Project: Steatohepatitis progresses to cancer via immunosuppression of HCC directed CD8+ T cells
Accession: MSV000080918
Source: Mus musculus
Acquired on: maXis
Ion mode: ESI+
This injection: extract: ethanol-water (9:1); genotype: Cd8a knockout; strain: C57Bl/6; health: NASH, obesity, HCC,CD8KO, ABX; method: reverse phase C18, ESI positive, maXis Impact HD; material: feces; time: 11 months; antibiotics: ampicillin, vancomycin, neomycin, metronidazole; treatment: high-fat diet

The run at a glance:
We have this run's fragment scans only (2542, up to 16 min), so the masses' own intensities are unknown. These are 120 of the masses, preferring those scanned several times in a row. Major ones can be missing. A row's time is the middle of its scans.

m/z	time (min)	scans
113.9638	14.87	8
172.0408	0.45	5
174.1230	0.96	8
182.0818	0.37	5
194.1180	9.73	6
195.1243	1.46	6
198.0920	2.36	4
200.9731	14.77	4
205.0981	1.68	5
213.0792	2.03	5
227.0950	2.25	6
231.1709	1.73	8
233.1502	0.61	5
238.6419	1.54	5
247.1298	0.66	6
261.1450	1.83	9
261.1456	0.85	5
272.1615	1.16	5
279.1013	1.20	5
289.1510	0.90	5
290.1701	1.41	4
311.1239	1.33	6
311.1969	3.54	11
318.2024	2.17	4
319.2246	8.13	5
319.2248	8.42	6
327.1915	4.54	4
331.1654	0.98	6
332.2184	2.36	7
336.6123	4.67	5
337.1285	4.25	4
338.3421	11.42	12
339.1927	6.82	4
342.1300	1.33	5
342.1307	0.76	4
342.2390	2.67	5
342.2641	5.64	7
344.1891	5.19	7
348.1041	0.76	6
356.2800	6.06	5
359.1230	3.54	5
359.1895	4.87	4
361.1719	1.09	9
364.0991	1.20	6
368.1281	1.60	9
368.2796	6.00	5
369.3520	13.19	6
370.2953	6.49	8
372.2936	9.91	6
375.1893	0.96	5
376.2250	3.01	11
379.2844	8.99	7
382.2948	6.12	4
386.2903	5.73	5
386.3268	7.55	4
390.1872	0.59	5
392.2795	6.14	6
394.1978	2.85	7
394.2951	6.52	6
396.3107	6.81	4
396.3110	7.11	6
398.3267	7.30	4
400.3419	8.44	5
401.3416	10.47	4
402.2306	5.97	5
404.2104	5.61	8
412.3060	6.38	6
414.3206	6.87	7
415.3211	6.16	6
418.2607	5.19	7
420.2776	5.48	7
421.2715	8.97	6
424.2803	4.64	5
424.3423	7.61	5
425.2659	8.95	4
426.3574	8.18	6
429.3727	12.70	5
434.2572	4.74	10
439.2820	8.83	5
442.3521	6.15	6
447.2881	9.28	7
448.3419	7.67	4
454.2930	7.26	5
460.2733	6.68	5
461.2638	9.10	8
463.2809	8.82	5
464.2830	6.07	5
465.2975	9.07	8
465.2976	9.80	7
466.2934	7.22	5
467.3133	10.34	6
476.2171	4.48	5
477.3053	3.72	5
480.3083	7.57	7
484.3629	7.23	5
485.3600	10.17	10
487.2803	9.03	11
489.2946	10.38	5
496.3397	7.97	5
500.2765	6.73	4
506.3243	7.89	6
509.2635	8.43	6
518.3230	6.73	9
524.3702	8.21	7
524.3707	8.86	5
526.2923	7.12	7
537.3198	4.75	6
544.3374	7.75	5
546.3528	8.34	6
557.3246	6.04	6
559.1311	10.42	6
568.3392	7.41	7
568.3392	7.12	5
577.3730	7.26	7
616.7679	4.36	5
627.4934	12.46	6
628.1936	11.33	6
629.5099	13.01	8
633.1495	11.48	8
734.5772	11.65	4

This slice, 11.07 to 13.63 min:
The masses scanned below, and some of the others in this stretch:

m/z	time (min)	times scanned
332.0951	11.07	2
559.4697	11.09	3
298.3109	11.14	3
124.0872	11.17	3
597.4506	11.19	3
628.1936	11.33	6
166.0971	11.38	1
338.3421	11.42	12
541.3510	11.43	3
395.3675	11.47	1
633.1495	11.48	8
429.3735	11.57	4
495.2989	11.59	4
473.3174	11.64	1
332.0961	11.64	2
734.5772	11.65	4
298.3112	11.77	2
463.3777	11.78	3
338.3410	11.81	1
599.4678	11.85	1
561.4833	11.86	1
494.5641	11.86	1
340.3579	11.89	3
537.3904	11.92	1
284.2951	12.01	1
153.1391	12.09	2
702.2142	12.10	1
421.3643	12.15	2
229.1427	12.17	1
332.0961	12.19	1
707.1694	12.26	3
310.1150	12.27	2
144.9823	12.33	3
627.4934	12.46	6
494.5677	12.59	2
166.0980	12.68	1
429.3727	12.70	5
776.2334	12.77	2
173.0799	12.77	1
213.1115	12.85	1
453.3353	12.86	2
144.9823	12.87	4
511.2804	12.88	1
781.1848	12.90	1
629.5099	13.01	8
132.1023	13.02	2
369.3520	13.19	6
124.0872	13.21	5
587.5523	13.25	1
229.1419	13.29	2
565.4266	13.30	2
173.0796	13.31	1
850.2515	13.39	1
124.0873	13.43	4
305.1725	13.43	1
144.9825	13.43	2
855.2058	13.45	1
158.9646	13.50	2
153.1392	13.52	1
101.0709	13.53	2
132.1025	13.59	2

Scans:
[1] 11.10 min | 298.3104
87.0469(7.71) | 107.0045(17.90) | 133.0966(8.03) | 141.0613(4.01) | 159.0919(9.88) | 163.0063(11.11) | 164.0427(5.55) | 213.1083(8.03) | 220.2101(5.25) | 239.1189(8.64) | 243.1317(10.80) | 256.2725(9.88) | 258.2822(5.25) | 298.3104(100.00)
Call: Ion formula probably C19H40NO+.

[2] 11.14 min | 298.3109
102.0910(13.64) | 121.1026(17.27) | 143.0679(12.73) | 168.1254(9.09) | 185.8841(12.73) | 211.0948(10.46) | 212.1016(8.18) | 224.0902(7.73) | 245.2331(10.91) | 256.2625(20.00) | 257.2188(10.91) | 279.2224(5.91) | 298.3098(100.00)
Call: Ion formula probably C19H40NO+.

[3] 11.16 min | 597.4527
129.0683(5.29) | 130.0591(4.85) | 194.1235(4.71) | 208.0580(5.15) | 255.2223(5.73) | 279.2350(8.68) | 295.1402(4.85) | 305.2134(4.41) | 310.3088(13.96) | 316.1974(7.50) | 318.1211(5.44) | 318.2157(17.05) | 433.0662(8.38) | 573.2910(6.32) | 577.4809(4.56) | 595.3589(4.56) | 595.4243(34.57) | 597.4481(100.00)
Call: Ion formula probably C38H61O5+. This scan alone may not settle the call.

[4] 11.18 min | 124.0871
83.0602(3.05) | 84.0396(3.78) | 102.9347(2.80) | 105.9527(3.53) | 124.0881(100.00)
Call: Ion formula probably C6H10N3+.

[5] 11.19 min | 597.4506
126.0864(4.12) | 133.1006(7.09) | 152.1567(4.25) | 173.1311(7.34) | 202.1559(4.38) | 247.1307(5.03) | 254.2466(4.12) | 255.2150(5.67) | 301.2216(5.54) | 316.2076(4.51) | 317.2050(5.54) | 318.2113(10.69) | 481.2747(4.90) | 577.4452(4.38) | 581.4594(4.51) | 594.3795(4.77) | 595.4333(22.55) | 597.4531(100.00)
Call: Ion formula probably C38H61O5+. This scan alone may not settle the call.

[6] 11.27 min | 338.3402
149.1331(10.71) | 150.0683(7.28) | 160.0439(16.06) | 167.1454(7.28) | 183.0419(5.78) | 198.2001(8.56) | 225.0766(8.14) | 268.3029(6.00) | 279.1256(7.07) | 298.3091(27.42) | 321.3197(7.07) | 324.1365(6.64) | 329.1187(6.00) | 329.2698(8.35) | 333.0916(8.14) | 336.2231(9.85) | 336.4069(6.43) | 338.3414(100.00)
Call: Composition C22H44NO+; not identified further. This scan alone may not settle the call.

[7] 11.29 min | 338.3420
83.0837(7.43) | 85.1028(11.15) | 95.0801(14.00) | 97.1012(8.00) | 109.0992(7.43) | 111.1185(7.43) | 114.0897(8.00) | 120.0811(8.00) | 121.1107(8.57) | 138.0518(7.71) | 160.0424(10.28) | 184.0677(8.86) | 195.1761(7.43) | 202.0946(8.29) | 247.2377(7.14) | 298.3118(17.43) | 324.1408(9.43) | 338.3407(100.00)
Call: Ion formula probably C22H44NO+.

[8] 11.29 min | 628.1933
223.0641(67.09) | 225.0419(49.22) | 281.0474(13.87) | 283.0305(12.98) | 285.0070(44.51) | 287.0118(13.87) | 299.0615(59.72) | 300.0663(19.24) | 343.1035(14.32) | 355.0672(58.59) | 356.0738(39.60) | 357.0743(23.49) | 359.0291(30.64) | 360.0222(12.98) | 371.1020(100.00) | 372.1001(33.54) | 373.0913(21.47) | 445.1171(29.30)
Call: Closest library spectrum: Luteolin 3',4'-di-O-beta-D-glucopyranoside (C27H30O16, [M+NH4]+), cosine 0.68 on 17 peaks; too weak to name it.

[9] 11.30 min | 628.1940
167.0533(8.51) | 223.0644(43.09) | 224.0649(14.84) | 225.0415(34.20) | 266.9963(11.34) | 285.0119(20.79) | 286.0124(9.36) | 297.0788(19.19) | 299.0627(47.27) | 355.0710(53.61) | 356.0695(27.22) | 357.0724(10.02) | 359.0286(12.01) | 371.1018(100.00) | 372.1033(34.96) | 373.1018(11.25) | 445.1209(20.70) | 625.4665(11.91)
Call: Reads as siloxane background ion. Confidence 0.95.

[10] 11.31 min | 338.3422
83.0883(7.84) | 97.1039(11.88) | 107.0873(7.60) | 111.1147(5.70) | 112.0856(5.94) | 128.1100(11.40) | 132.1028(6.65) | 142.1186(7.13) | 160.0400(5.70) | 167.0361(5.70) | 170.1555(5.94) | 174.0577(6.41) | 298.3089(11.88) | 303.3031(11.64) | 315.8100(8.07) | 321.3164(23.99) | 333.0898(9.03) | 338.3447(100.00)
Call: Tentatively the lipid FA 22:1 amide (C22H43NO, [M+H]+).

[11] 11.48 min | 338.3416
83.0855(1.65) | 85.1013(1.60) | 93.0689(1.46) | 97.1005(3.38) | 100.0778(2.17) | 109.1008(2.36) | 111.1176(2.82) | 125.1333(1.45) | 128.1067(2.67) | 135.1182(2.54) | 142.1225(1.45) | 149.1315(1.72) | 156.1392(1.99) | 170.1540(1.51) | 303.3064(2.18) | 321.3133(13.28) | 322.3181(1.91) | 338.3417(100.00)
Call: Composition C22H44NO+; not identified further. Confidence 1.00. Class: Fatty Acyls.
Annotated peaks: 83.0855 C6H11+; 85.1013 C6H13+; 93.0689 C7H9+; 97.1005 C7H13+; 109.1008 C8H13+; 111.1176 C8H15+; 125.1333 C9H17+; 128.1067 C7H14NO+; 135.1182 C10H15+; 142.1225 C8H16NO+; 149.1315 C11H17+; 156.1392 C9H18NO+; 170.1540 C10H20NO+; 303.3064 C22H39+ (H2O + NH3 lost); 321.3133 C22H41O+ (NH3 lost); 338.3417 C22H44NO+ precursor

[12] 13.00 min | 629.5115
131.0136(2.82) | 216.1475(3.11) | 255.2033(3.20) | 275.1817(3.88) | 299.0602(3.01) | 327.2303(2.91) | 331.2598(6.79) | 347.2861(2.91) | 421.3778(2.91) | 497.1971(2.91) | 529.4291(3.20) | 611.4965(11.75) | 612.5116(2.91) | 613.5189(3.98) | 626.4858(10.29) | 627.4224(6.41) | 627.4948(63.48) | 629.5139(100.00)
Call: Ion formula probably C38H70NaO5+. This ion alone may not settle the call.

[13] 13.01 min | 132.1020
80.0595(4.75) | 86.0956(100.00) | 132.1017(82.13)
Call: [M+H]+ of C6H13NO2; a weak lead is Leucine, CC(C)CC(N)C(=O)O or something close to it. This scan alone may not settle the call. Confidence 0.59.
Annotated peaks: 86.0956 C5H12N+ (CH2O2 lost); 132.1017 C6H14NO2+ precursor

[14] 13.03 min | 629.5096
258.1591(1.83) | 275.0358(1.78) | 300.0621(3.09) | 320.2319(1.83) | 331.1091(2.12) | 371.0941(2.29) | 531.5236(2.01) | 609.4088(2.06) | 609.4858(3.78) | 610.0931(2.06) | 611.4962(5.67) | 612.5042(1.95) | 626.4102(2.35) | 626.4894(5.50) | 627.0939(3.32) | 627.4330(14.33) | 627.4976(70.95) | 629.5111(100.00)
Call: Ion formula probably C38H70NaO5+.

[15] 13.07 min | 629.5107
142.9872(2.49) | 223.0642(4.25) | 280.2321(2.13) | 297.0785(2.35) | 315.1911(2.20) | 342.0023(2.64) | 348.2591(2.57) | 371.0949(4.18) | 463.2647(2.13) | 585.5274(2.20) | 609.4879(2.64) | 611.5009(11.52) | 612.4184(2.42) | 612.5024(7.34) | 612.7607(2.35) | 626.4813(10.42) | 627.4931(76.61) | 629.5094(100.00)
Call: Ion formula probably C38H70NaO5+.

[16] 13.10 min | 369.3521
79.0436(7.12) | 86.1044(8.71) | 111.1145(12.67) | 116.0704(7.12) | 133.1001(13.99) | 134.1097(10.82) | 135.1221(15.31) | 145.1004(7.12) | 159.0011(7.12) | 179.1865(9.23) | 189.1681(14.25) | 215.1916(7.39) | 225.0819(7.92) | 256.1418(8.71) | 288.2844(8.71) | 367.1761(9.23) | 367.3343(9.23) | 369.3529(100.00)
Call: Ion formula probably C27H45+. This scan alone may not settle the call.

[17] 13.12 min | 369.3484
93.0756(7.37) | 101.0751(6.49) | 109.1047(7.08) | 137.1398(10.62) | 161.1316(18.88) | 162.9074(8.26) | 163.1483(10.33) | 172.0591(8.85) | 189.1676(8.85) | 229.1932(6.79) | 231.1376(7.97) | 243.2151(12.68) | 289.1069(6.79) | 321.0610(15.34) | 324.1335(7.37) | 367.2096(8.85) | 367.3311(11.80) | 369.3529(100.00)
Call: Ion formula probably C27H45+. This scan alone may not settle the call.

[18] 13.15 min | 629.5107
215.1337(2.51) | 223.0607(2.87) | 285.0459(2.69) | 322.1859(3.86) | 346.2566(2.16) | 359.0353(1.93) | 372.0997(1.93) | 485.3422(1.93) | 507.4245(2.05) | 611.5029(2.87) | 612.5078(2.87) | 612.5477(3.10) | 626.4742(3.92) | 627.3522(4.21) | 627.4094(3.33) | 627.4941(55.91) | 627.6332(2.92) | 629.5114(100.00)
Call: Ion formula probably C38H70NaO5+. This ion alone may not settle the call.

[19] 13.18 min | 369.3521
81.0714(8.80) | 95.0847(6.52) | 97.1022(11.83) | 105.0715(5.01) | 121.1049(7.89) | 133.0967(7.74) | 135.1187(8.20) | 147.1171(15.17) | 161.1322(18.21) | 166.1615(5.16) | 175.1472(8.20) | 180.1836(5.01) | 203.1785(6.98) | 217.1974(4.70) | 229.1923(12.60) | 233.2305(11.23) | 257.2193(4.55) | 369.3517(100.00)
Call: Ion formula probably C27H45+.

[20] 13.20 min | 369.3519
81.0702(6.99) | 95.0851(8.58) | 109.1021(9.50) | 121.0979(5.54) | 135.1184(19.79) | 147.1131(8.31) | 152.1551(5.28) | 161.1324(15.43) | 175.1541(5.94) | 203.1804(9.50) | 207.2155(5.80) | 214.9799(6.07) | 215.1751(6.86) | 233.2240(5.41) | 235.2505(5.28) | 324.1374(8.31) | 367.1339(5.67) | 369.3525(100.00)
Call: Ion formula probably C27H45+.

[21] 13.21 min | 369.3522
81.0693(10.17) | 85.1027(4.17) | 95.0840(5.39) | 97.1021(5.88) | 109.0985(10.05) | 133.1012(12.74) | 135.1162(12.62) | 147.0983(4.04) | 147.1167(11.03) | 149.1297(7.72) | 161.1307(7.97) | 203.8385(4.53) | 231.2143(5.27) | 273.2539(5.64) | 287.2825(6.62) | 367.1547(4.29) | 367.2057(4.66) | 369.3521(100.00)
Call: Ion formula probably C27H45+.

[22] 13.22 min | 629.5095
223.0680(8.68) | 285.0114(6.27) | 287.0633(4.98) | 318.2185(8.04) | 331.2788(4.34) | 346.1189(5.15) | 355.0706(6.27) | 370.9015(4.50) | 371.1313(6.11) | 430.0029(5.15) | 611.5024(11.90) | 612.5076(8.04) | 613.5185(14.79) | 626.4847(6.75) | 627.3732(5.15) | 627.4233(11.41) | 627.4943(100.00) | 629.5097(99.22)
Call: Ion formula probably C38H70NaO5+. This ion alone may not settle the call.

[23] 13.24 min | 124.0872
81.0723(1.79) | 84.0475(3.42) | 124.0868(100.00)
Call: Composition C6H10N3+; not identified further. This scan alone may not settle the call.

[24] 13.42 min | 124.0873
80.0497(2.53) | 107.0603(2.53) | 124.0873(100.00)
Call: C6H10N3+; most likely C6H9N3 as [M+H]+. No structure assigned. This scan alone may not settle the call. Confidence 0.91.
Annotated peaks: 80.0497 C5H6N+ (CH4N2 lost); 107.0603 C6H7N2+ (NH3 lost); 124.0873 C6H10N3+ precursor
Possible structures for C6H9N3 [M+H]+ (probability): 2-amino-4,6-dimethylpyrimidine, Cc1cc(C)nc(N)n1: 0.31; benzene-1,2,4-triamine, Nc1ccc(N)c(N)c1: 0.13; 3-[(Z)-2-aminoethenyl]-1H-pyrrol-2-amine, NC=Cc1cc[nH]c1N: 0.04; not listed: 0.52

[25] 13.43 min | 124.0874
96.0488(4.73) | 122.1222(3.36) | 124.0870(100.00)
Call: Ion formula probably C6H10N3+. This scan alone may not settle the call.

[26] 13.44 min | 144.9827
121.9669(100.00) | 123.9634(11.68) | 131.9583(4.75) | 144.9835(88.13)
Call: Composition C5H2N2NaS+; not identified further. This scan alone may not settle the call. Much of the strong signal is not assigned to this ion.

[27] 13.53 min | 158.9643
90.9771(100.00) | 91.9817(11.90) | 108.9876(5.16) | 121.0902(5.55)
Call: Reads as salt cluster ion. Confidence 0.97.

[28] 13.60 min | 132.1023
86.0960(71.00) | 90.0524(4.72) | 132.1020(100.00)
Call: C6H14NO2+; most likely C6H13NO2 as [M+H]+. No structure assigned. Confidence 0.89. Class: Carboxylic acids and derivatives. This scan alone may not settle the call.
Annotated peaks: 86.0960 C5H12N+ (CH2O2 lost); 132.1020 C6H14NO2+ precursor

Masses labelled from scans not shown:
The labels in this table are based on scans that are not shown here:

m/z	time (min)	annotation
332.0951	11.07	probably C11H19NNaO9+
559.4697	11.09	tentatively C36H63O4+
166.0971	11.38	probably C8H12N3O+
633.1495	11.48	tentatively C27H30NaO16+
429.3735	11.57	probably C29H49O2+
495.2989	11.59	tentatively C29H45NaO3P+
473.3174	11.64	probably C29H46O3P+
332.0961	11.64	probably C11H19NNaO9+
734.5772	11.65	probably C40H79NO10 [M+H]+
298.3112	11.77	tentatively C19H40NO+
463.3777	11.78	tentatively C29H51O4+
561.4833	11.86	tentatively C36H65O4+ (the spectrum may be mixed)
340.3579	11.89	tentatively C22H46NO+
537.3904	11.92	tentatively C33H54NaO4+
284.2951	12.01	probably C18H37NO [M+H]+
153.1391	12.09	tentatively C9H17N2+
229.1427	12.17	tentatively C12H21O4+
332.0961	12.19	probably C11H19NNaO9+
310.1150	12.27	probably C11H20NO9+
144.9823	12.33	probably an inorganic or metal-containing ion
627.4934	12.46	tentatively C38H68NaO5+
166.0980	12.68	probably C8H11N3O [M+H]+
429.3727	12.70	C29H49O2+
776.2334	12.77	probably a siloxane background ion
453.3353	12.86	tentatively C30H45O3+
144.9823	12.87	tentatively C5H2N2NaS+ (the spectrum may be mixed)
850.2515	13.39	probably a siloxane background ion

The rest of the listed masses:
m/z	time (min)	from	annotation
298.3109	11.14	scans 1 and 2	tentatively C19H40NO+
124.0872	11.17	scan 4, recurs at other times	tentatively C6H10N3+ (perhaps background, or a peak's tail)
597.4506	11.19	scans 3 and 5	tentatively C38H61O5+
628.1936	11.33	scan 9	probably a siloxane background ion
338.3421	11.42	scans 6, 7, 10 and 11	tentatively FA 22:1 amide, C22H43NO [M+H]+, usually a lab contaminant
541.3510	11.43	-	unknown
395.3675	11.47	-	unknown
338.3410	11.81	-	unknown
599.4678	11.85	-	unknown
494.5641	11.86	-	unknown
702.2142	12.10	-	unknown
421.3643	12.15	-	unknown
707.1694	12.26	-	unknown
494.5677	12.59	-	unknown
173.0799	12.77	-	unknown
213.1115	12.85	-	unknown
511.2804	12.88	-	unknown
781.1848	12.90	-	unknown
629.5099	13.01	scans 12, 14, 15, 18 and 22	tentatively C38H70NaO5+
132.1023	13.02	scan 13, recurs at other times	tentatively Leucine or an isomer, C6H13NO2 [M+H]+ (perhaps background, or a peak's tail)
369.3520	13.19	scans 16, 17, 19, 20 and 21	tentatively C27H45+
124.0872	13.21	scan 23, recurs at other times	probably C6H10N3+ (perhaps background, or a peak's tail)
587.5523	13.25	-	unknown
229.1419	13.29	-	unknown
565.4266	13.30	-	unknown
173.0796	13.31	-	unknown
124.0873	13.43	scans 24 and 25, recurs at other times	probably C6H9N3 [M+H]+ (perhaps background, or a peak's tail)
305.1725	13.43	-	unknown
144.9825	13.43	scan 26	probably C5H2N2NaS+ (the spectrum may be mixed)
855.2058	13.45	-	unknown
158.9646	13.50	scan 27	probably a salt cluster ion
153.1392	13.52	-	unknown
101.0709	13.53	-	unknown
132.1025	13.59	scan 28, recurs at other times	probably C6H13NO2 [M+H]+ (perhaps background, or a peak's tail)